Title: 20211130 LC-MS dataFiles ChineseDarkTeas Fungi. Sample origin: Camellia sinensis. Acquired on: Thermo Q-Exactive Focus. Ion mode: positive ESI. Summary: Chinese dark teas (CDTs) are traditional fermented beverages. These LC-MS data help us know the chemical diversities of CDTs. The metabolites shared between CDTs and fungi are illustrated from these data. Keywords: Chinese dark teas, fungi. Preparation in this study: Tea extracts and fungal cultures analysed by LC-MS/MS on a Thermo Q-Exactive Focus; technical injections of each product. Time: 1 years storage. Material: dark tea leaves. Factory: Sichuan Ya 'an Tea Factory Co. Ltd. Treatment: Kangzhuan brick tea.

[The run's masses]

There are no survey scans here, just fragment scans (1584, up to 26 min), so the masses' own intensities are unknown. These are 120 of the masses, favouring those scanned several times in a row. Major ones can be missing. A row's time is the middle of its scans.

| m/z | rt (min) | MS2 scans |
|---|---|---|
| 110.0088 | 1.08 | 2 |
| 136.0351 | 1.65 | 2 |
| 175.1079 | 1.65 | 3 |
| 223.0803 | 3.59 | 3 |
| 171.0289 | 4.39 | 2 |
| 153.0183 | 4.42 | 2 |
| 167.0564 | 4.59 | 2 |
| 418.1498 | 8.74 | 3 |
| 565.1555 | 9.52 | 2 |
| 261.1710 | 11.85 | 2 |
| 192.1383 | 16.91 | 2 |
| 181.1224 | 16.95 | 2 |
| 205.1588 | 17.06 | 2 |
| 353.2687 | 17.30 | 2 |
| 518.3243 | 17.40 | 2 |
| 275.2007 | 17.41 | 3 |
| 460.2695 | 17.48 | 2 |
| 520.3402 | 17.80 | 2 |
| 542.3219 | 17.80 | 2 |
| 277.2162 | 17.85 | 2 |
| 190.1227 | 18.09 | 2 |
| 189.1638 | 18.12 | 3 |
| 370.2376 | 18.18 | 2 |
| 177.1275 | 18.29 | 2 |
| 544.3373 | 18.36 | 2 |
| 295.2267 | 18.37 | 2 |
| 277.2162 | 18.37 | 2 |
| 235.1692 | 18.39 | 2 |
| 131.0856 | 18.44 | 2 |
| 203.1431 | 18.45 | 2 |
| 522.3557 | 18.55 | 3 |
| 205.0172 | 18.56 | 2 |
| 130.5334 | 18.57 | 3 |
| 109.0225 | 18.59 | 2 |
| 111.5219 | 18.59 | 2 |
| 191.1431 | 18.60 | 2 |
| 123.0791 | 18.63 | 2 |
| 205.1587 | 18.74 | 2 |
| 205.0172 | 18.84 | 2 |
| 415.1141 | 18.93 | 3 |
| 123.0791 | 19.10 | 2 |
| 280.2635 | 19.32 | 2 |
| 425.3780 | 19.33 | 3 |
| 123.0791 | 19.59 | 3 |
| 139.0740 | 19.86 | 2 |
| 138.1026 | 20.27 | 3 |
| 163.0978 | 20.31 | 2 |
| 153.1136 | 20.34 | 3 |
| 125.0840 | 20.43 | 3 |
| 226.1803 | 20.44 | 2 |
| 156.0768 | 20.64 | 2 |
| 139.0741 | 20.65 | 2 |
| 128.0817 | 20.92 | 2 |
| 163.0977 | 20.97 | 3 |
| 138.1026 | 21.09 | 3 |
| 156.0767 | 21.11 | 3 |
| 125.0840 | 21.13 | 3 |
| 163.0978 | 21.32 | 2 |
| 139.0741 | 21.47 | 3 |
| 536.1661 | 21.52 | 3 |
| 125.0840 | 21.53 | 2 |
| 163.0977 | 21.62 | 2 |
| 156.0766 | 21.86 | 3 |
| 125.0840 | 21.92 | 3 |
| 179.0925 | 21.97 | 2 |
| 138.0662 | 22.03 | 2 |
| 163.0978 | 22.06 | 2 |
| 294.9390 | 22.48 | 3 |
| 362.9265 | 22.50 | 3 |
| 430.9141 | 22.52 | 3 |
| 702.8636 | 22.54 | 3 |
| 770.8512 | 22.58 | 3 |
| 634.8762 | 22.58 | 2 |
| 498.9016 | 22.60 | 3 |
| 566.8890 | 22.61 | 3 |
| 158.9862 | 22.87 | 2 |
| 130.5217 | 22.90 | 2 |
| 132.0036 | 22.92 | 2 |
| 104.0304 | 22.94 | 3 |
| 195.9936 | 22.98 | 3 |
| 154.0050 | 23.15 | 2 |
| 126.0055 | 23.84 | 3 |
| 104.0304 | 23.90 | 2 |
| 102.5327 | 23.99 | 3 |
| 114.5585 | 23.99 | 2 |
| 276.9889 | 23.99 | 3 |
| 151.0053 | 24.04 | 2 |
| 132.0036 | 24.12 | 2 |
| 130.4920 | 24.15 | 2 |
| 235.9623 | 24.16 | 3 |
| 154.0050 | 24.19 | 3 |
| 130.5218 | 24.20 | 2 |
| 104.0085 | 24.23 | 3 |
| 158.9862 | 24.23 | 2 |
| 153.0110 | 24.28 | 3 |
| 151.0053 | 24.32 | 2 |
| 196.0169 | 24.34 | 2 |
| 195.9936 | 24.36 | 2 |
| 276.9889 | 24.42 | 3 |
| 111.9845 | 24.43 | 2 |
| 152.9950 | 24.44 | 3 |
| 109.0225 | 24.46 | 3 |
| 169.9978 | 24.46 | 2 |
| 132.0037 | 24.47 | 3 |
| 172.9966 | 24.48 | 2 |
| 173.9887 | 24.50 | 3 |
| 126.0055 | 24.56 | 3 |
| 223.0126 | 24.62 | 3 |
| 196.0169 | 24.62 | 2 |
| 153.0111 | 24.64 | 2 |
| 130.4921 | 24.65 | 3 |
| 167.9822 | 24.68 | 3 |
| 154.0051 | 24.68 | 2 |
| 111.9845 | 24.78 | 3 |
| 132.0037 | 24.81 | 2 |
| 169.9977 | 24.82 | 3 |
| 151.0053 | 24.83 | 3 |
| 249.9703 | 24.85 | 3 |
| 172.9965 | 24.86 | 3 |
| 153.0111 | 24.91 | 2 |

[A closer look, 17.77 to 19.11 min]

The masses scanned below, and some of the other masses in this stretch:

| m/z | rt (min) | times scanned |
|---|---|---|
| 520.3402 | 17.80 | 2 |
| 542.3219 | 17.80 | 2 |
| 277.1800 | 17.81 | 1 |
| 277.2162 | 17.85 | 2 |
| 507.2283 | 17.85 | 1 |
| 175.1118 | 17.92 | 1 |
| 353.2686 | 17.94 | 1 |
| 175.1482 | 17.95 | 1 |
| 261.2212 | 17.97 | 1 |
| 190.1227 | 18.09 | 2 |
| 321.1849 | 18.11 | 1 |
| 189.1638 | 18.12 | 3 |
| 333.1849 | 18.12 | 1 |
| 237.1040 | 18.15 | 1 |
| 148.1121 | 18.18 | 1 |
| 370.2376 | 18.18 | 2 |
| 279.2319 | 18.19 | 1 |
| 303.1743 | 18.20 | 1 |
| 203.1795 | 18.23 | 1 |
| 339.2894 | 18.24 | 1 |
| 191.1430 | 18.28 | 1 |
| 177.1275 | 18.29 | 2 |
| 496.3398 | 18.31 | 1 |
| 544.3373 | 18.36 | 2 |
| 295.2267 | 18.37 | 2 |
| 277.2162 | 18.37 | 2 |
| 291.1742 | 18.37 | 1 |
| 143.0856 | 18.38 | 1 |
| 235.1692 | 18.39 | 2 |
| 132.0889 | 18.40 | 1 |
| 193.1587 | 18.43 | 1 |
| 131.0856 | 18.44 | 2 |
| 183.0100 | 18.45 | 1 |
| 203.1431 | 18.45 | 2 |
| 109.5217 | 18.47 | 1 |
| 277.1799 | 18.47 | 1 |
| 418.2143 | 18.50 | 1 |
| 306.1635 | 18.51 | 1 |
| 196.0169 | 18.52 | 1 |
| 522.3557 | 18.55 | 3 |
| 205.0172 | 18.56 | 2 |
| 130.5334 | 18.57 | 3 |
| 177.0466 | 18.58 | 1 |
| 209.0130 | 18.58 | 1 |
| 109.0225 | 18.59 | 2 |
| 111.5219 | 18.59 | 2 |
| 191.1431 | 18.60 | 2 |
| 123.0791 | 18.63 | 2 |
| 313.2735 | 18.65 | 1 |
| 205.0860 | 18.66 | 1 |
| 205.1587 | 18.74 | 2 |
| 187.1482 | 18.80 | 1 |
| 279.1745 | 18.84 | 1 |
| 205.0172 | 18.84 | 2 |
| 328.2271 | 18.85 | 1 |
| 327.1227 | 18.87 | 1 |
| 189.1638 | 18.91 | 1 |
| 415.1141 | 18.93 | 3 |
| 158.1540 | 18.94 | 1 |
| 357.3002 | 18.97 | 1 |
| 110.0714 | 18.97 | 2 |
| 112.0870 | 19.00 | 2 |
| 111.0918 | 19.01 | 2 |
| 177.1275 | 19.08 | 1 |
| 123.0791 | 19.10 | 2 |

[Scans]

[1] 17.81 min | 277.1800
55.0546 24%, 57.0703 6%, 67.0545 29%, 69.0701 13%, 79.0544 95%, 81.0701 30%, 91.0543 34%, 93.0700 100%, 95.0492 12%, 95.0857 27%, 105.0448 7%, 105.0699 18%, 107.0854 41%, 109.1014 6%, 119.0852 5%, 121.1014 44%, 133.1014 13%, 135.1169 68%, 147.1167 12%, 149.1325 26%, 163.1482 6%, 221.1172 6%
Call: Composition C17H25O3+; not identified further.
Peaks:
m/z 221.1172 C13H17O3+ (loss of C4H8)
m/z 163.1482 C12H19+ (loss of C5H6O3)
m/z 149.1325 C11H17+ (loss of C6H8O3)
m/z 147.1167 C11H15+ (loss of C6H10O3)
m/z 135.1169 C10H15+ (loss of C7H10O3)
m/z 133.1014 C10H13+ (loss of C7H12O3)
m/z 121.1014 C9H13+ (loss of C8H12O3)
m/z 119.0852 C9H11+ (loss of C8H14O3)
m/z 109.1014 C8H13+ (loss of C9H12O3)
m/z 107.0854 C8H11+ (loss of C9H14O3)
m/z 105.0699 C8H9+ (loss of C9H16O3)
m/z 95.0857 C7H11+ (loss of C10H14O3)
m/z 95.0492 C6H7O+ (loss of C11H18O2)
m/z 93.0700 C7H9+ (loss of C10H16O3)
m/z 91.0543 C7H7+ (loss of C10H18O3)
m/z 81.0701 C6H9+ (loss of C11H16O3)
m/z 79.0544 C6H7+ (loss of C11H18O3)
m/z 69.0701 C5H9+
m/z 67.0545 C5H7+
m/z 57.0703 C4H9+
m/z 55.0546 C4H7+

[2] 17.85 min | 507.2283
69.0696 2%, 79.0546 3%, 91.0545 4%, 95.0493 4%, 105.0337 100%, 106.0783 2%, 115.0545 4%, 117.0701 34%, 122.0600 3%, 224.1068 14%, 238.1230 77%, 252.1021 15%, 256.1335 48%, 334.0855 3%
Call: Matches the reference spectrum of Asperphenamate. Formula C32H30N2O4, ion [M+H]+, structure c1ccccc1C(=O)NC(COC(=O)C(Cc1ccccc1)NC(=O)c1ccccc1)Cc1ccccc1.
Peaks:
m/z 256.1335 C16H18NO2+
m/z 252.1021 C16H14NO2+
m/z 238.1230 C16H16NO+
m/z 224.1068 C15H14NO+
m/z 122.0600 C7H8NO+
m/z 117.0701 C9H9+
m/z 115.0545 C9H7+
m/z 105.0337 C7H5O+ benzoyl
m/z 95.0493 C6H7O+
m/z 91.0545 C7H7+ benzyl/tropylium
m/z 79.0546 C6H7+

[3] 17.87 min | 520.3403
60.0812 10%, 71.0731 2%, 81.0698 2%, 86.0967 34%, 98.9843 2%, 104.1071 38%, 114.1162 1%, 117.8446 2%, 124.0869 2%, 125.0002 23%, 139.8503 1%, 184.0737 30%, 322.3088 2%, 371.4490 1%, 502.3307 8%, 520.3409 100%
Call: [M+H]+ of LPC 18:2, C26H50NO7P (rule-based lipid annotation).
Peaks:
m/z 520.3409 precursor
m/z 502.3307 C26H49NO6P+ (loss of H2O)
m/z 184.0737 C5H15NO4P+
m/z 125.0002 C2H6O4P+
m/z 104.1071 C5H14NO+
m/z 98.9843 H4O4P+
m/z 86.0967 C5H12N+
m/z 81.0698 C6H9+
m/z 60.0812 C3H10N+

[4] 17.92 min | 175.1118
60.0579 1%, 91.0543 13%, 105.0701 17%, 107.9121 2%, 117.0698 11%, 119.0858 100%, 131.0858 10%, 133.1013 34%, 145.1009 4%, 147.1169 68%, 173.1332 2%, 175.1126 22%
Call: Composition C12H15O+; not identified further.
Peaks:
m/z 175.1126 precursor
m/z 147.1169 C11H15+ (loss of CO)
m/z 145.1009 C11H13+ (loss of CH2O)
m/z 133.1013 C10H13+ (loss of C2H2O)
m/z 131.0858 C10H11+ (loss of C2H4O)
m/z 119.0858 C9H11+ (loss of C3H4O)
m/z 117.0698 C9H9+ (loss of C3H6O)
m/z 105.0701 C8H9+ (loss of C4H6O)
m/z 91.0543 C7H7+ (loss of C5H8O)

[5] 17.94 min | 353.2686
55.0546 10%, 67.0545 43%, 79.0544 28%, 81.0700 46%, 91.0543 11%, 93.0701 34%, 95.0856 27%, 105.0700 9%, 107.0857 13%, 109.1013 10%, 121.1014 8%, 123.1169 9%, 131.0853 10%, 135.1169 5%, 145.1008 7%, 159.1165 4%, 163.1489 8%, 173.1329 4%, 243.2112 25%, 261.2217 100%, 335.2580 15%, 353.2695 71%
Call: Composition C21H37O4+; not identified further.
Peaks:
m/z 353.2695 precursor
m/z 335.2580 C21H35O3+ (loss of H2O)
m/z 261.2217 C18H29O+ (loss of C3H8O3)
m/z 243.2112 C18H27+
m/z 173.1329 C13H17+
m/z 163.1489 C12H19+ (loss of C9H18O4)
m/z 145.1008 C11H13+
m/z 135.1169 C10H15+
m/z 131.0853 C10H11+
m/z 123.1169 C9H15+
m/z 121.1014 C9H13+
m/z 109.1013 C8H13+
m/z 107.0857 C8H11+
m/z 105.0700 C8H9+
m/z 95.0856 C7H11+
m/z 93.0701 C7H9+
m/z 91.0543 C7H7+
m/z 81.0700 C6H9+
m/z 79.0544 C6H7+
m/z 67.0545 C5H7+
m/z 55.0546 C4H7+

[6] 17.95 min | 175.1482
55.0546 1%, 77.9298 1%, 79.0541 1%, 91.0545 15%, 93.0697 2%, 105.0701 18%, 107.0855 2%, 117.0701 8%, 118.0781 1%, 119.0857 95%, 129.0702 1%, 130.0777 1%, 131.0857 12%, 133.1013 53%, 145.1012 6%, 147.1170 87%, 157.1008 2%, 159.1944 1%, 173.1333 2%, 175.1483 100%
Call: Composition C13H19+; not identified further.
Peaks:
m/z 175.1483 precursor
m/z 147.1170 C11H15+ (loss of C2H4)
m/z 145.1012 C11H13+ (loss of C2H6)
m/z 133.1013 C10H13+ (loss of C3H6)
m/z 131.0857 C10H11+ (loss of C3H8)
m/z 119.0857 C9H11+ (loss of C4H8)
m/z 117.0701 C9H9+ (loss of C4H10)
m/z 105.0701 C8H9+ (loss of C5H10)
m/z 91.0545 C7H7+ (loss of C6H12)

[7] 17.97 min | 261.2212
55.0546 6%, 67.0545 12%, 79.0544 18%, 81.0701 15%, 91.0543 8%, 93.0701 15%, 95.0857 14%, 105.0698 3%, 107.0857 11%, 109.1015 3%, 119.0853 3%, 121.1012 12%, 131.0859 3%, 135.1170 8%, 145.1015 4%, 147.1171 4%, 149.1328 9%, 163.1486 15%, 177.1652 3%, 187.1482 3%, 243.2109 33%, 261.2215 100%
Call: Composition C18H29O+; not identified further.
Peaks:
m/z 261.2215 precursor
m/z 243.2109 C18H27+ (loss of H2O)
m/z 187.1482 C14H19+ (loss of C4H10O)
m/z 163.1486 C12H19+ (loss of C6H10O)
m/z 149.1328 C11H17+ (loss of C7H12O)
m/z 147.1171 C11H15+ (loss of C7H14O)
m/z 145.1015 C11H13+ (loss of C7H16O)
m/z 135.1170 C10H15+ (loss of C8H14O)
m/z 131.0859 C10H11+ (loss of C8H18O)
m/z 121.1012 C9H13+ (loss of C9H16O)
m/z 119.0853 C9H11+ (loss of C9H18O)
m/z 109.1015 C8H13+ (loss of C10H16O)
m/z 107.0857 C8H11+ (loss of C10H18O)
m/z 105.0698 C8H9+ (loss of C10H20O)
m/z 95.0857 C7H11+ (loss of C11H18O)
m/z 93.0701 C7H9+ (loss of C11H20O)
m/z 91.0543 C7H7+ (loss of C11H22O)
m/z 81.0701 C6H9+ (loss of C12H20O)
m/z 79.0544 C6H7+ (loss of C12H22O)
m/z 67.0545 C5H7+ (loss of C13H22O)
m/z 55.0546 C4H7+

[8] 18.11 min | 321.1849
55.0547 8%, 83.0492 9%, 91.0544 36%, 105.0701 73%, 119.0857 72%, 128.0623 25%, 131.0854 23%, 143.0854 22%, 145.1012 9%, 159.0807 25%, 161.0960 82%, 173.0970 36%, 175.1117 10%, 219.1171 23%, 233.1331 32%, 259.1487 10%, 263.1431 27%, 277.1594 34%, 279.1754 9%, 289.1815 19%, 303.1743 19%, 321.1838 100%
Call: Composition C22H25O2+; not identified further.
Peaks:
m/z 321.1838 precursor
m/z 303.1743 C22H23O+ (loss of H2O)
m/z 279.1754 C20H23O+ (loss of C2H2O)
m/z 277.1594 C20H21O+ (loss of C2H4O)
m/z 263.1431 C19H19O+ (loss of C3H6O)
m/z 259.1487 C20H19+ (loss of C2H6O2)
m/z 233.1331 C18H17+ (loss of C4H8O2)
m/z 219.1171 C17H15+ (loss of C5H10O2)
m/z 175.1117 C12H15O+ (loss of C10H10O)
m/z 173.0970 C12H13O+ (loss of C10H12O)
m/z 161.0960 C11H13O+ (loss of C11H12O)
m/z 159.0807 C11H11O+ (loss of C11H14O)
m/z 145.1012 C11H13+ (loss of C11H12O2)
m/z 143.0854 C11H11+ (loss of C11H14O2)
m/z 131.0854 C10H11+ (loss of C12H14O2)
m/z 128.0623 C10H8+•
m/z 119.0857 C9H11+
m/z 105.0701 C8H9+
m/z 91.0544 C7H7+
m/z 83.0492 C5H7O+
m/z 55.0547 C4H7+

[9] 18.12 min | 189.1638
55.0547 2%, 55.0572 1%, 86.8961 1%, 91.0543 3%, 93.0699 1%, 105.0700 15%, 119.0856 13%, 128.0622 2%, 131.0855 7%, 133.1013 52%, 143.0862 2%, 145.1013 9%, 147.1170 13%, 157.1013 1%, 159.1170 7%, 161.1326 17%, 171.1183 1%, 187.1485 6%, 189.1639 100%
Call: Composition C14H21+; not identified further.
Peaks:
m/z 189.1639 precursor
m/z 161.1326 C12H17+ (loss of C2H4)
m/z 159.1170 C12H15+ (loss of C2H6)
m/z 147.1170 C11H15+ (loss of C3H6)
m/z 145.1013 C11H13+ (loss of C3H8)
m/z 133.1013 C10H13+ (loss of C4H8)
m/z 131.0855 C10H11+ (loss of C4H10)
m/z 119.0856 C9H11+ (loss of C5H10)
m/z 105.0700 C8H9+ (loss of C6H12)
m/z 91.0543 C7H7+ (loss of C7H14)
Structure candidates for C14H22O [M+H-H2O]+, most likely first:
2,6-Di-tert-butylphenol, CC(C)(C)c1cccc(C(C)(C)C)c1O: 37%
not listed: 63%

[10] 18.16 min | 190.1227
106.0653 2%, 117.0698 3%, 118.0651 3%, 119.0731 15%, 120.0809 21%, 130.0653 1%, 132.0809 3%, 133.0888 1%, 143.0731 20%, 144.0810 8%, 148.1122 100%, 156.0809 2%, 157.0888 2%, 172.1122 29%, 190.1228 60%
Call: Ion C12H16NO+, likely [M+H]+ of C12H15NO; structure open.
Peaks:
m/z 190.1228 precursor
m/z 172.1122 C12H14N+ (loss of H2O)
m/z 148.1122 C10H14N+ (loss of C2H2O)
m/z 144.0810 C10H10N+ (loss of C2H6O)
m/z 143.0731 C10H9N+•
m/z 120.0809 C8H10N+ (loss of C4H6O)
m/z 119.0731 C8H9N+•

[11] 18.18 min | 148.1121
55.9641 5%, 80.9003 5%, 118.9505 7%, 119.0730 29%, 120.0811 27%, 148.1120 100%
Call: Ion C10H14N+, likely [M+H]+ of C10H13N; structure open.
Peaks:
m/z 148.1120 precursor
m/z 120.0811 C8H10N+ (loss of C2H4)
m/z 119.0730 C8H9N+•
Structure candidates for C10H13N [M+H]+, most likely first:
1-(3-ethylphenyl)aziridine, CCc1cccc(N2CC2)c1: 20%
1-(4-ethylphenyl)aziridine, CCc1ccc(N2CC2)cc1: 9%
N-ethyl-3-ethynylcyclohexa-1,3-dien-1-amine, C#CC1=CCCC(NCC)=C1: 4%
not listed: 67%

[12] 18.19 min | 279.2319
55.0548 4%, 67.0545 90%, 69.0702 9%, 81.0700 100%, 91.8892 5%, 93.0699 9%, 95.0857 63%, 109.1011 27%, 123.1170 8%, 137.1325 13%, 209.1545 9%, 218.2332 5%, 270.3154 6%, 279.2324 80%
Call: Composition C18H31O2+; not identified further. Class: Fatty Acyls.
Peaks:
m/z 279.2324 precursor
m/z 209.1545 C13H21O2+ (loss of C5H10)
m/z 137.1325 C10H17+ (loss of C8H14O2)
m/z 123.1170 C9H15+ (loss of C9H16O2)
m/z 109.1011 C8H13+ (loss of C10H18O2)
m/z 95.0857 C7H11+ (loss of C11H20O2)
m/z 93.0699 C7H9+ (loss of C11H22O2)
m/z 81.0700 C6H9+ (loss of C12H22O2)
m/z 69.0702 C5H9+
m/z 67.0545 C5H7+
m/z 55.0548 C4H7+

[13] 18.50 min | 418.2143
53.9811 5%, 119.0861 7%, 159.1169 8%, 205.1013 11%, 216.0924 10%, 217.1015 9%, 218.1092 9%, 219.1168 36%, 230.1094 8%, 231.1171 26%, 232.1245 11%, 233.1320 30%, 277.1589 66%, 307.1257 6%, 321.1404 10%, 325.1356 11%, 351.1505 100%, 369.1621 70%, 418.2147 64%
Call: Fragments with one fitting formula: 159.1169 C12H15+, 119.0861 C9H11+. Tentative formulas, best first: C23H33NO4P+, score 0.43.

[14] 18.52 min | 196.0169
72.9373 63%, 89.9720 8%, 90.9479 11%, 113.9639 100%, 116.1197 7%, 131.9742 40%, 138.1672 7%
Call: Likely inorganic or metal-containing ion.

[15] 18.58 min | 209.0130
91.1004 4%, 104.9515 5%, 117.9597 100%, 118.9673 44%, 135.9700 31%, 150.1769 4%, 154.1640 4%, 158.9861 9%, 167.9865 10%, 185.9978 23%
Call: Likely inorganic or metal-containing ion.

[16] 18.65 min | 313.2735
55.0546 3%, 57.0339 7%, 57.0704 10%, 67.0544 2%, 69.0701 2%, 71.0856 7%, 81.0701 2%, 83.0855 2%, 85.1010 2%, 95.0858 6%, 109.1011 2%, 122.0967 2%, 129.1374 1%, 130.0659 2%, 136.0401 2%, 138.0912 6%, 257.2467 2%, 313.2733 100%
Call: Likely the lipid MG 16:0 (C19H38O4, [M+H-H2O]+).
Peaks:
m/z 313.2733 precursor
m/z 109.1011 C8H13+
m/z 95.0858 C7H11+
m/z 85.1010 C6H13+
m/z 83.0855 C6H11+
m/z 81.0701 C6H9+
m/z 71.0856 C5H11+
m/z 69.0701 C5H9+
m/z 67.0544 C5H7+
m/z 57.0704 C4H9+
m/z 57.0339 C3H5O+
m/z 55.0546 C4H7+

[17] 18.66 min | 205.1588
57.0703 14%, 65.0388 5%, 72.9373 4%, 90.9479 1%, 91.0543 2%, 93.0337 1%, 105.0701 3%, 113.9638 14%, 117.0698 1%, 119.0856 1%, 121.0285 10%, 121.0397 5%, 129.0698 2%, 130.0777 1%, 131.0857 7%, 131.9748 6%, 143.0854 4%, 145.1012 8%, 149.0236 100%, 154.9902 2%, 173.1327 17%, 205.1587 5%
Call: Composition C14H21O+; not identified further. A better scan would help confirm this. Much of the strong signal is not assigned to this ion.

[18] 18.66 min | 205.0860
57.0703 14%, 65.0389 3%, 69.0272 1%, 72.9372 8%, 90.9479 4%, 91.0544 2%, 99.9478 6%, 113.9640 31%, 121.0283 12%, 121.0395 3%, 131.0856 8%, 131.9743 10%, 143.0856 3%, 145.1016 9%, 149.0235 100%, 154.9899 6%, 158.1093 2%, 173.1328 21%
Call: [M+H-H2O]+ of C12H14O4, probably Monobutyl phthalate, CCCCOC(=O)c1ccccc1C(=O)O.
Peaks:
m/z 149.0235 C8H5O3+ (loss of C4H8)
m/z 131.0856 C10H11+ (loss of C2H2O3)
m/z 121.0283 C7H5O2+ (loss of C5H8O)
m/z 57.0703 C4H9+ (loss of C8H4O3)
Structure candidates for C12H14O4 [M+H-H2O]+, most likely first:
Monobutyl phthalate, CCCCOC(=O)c1ccccc1C(=O)O: 71%
not listed: 29%

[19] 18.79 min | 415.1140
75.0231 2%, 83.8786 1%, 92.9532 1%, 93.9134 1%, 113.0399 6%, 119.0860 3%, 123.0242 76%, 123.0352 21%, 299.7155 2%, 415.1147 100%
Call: Ion C26H17F2O3+, likely [M+H]+ of C26H16F2O3; structure open.
Peaks:
m/z 415.1147 precursor
m/z 123.0242 C7H4FO+
m/z 113.0399 C6H6FO+
Structure candidates for C26H16F2O3 [M+H]+, most likely first:
O=C(c1ccc(F)cc1)c1ccc(Oc2ccc(C(=O)c3ccc(F)cc3)cc2)cc1: 49%
O=C(c1ccc(Oc2ccc(C(=O)c3cccc(F)c3)cc2)cc1)c1cccc(F)c1: 5%
not listed: 46%

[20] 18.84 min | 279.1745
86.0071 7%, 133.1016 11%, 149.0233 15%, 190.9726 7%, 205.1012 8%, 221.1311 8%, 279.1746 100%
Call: Composition C20H23O+; not identified further. Possibly formed in the source.

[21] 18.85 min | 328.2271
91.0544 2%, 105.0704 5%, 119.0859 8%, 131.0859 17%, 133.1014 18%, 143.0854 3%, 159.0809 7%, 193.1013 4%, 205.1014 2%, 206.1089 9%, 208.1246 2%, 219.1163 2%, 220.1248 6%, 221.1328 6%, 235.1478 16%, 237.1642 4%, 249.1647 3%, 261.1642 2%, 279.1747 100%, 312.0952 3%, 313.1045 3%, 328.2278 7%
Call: Ion C21H30NO2+, likely [M+NH4]+ of C21H26O2; structure open.
Peaks:
m/z 328.2278 precursor
m/z 279.1747 C20H23O+
m/z 235.1478 C18H19+
m/z 159.0809 C11H11O+ (loss of C10H19NO)
m/z 133.1014 C10H13+ (loss of C11H17NO2)
m/z 131.0859 C10H11+ (loss of C11H19NO2)
m/z 119.0859 C9H11+
m/z 105.0704 C8H9+

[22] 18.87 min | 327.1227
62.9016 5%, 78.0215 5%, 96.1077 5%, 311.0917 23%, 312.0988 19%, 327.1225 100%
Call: Ion C19H19O5+, likely [M+H]+ of C19H18O5; structure open.
Peaks:
m/z 327.1225 precursor
m/z 312.0988 C18H16O5+•
m/z 311.0917 C18H15O5+ (loss of CH4)
Structure candidates for C19H18O5 [M+H]+, most likely first:
3-(3,4-dimethoxyphenyl)-7-methoxy-2-methylchromen-4-one, COc1ccc2c(=O)c(-c3ccc(OC)c(OC)c3)c(C)oc2c1: 11%
2-(3,4-dimethoxyphenyl)-6-ethyl-3-hydroxychromen-4-one, CCc1ccc2oc(-c3ccc(OC)c(OC)c3)c(O)c(=O)c2c1: 6%
2-(3,4-dimethoxyphenyl)-3-hydroxy-6,8-dimethylchromen-4-one, COc1ccc(-c2oc3c(C)cc(C)cc3c(=O)c2O)cc1OC: 5%
2-(3,4-dimethoxyphenyl)-3-hydroxy-5,7-dimethylchromen-4-one, COc1ccc(-c2oc3cc(C)cc(C)c3c(=O)c2O)cc1OC: 4%
not listed: 74%

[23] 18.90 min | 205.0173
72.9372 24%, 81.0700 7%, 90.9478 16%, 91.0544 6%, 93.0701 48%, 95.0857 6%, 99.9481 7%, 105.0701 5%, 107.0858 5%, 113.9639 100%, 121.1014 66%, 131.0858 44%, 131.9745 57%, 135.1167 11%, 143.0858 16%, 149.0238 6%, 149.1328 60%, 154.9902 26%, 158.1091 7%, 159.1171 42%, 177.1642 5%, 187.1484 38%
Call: Reads as iron adduct ion (FeC7H9N4+). A better scan would help confirm this.

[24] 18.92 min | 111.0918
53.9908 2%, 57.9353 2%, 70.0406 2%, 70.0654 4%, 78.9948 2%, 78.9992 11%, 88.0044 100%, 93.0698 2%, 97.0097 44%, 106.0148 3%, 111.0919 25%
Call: Composition C6H11N2+; not identified further. A better scan would help confirm this. Much of the strong signal is not assigned to this ion.

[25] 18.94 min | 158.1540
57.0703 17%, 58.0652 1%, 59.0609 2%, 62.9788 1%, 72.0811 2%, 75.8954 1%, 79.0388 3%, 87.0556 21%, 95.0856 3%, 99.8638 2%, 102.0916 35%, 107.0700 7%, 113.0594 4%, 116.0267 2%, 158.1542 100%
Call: Ion C9H20NO+, likely [M+H]+ of C9H19NO; structure open.
Peaks:
m/z 158.1542 precursor
m/z 102.0916 C5H12NO+ (loss of C4H8)
m/z 95.0856 C7H11+
m/z 72.0811 C4H10N+ (loss of C5H10O)
m/z 57.0703 C4H9+ (loss of C5H11NO)

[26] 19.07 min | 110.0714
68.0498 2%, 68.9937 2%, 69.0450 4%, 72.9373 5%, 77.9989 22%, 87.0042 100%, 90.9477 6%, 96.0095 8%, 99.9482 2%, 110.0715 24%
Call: Tentative composition C5H8N3+. A better scan would help confirm this. Much of the strong signal is not assigned to this ion.

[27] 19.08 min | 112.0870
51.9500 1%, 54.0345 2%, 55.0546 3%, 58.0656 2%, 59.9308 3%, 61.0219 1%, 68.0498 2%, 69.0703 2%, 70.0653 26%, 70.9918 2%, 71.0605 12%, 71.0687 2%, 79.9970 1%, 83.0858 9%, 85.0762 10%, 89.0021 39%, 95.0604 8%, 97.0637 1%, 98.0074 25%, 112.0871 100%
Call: Composition C5H10N3+; not identified further.

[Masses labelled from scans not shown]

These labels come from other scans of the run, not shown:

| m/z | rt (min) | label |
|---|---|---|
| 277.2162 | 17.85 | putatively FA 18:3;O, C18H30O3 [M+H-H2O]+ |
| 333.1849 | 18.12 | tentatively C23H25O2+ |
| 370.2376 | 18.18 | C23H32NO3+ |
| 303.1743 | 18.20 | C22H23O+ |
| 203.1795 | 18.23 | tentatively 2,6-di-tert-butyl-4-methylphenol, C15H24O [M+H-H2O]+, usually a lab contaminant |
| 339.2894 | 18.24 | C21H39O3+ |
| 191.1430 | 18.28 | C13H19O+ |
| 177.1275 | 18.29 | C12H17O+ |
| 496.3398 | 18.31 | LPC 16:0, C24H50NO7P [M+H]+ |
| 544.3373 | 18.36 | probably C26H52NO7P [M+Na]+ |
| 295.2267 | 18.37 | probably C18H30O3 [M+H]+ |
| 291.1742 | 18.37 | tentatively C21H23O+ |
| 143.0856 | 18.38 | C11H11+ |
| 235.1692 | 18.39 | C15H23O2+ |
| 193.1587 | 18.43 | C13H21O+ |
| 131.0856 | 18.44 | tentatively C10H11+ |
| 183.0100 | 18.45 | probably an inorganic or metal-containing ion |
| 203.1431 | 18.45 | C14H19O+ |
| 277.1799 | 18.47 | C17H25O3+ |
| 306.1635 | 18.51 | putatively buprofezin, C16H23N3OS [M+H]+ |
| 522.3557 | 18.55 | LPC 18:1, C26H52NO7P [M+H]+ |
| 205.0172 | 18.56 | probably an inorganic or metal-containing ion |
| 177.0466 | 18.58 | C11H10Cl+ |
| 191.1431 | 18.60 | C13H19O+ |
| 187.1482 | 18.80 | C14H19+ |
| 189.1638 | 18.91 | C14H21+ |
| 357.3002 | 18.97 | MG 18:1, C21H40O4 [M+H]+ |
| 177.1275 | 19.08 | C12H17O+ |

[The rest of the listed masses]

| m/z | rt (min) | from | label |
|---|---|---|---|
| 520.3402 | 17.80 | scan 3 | LPC 18:2, C26H50NO7P [M+H]+ |
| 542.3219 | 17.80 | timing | probably [M+Na]+ of the molecule that gives 520.3402 (LPC 18:2) |
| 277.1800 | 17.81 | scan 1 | C17H25O3+ |
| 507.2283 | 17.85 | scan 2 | putatively Asperphenamate, C32H30N2O4 [M+H]+ |
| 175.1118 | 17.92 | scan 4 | C12H15O+ |
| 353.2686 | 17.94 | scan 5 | C21H37O4+ |
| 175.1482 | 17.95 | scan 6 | C13H19+ |
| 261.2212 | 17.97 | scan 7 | C18H29O+ |
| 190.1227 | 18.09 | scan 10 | probably C12H15NO [M+H]+ |
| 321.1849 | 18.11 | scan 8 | C22H25O2+ |
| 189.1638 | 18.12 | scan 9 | C14H21+ |
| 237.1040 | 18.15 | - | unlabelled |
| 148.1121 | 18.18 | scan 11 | probably C10H13N [M+H]+ |
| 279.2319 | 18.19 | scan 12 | C18H31O2+ |
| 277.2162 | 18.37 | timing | probably [M+H-H2O]+ of the molecule that gives 295.2267 (C18H30O3) |
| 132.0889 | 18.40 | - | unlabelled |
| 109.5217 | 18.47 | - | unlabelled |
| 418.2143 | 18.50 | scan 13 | unlabelled |
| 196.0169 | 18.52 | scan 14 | probably an inorganic or metal-containing ion |
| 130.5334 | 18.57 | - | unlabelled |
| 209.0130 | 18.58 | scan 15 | probably an inorganic or metal-containing ion |
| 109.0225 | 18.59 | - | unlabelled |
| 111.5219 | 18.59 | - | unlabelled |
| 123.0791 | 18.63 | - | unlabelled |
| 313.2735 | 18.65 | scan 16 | likely MG 16:0, C19H38O4 [M+H-H2O]+ |
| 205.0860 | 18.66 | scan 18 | likely Monobutyl phthalate, C12H14O4 [M+H-H2O]+, usually a lab contaminant |
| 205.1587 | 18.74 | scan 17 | probably C14H21O+ (the spectrum may be mixed) |
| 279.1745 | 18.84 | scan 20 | probably C20H23O+ |
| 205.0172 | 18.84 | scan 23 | probably an iron adduct ion |
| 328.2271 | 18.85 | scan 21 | probably C21H26O2 [M+NH4]+ |
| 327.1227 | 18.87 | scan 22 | probably C19H18O5 [M+H]+ |
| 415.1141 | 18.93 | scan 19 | probably C26H16F2O3 [M+H]+ |
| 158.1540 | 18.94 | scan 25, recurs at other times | probably C9H19NO [M+H]+ (perhaps background, or a peak's tail) |
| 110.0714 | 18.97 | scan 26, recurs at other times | tentatively C5H8N3+ (the spectrum may be mixed) (perhaps background, or a peak's tail) |
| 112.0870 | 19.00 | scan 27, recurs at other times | probably C5H10N3+ (perhaps background, or a peak's tail) |
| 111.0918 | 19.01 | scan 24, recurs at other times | probably C6H11N2+ (the spectrum may be mixed) (perhaps background, or a peak's tail) |
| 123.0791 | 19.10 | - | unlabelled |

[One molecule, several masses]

- At 17.80 min, 2 masses probably come from one molecule, LPC 18:2 (C26H50NO7P): 520.3402 [M+H]+ and 542.3219 [M+Na]+.
- At 18.37 min, 2 masses probably come from one molecule, C18H30O3: 295.2267 [M+H]+ and 277.2162 [M+H-H2O]+.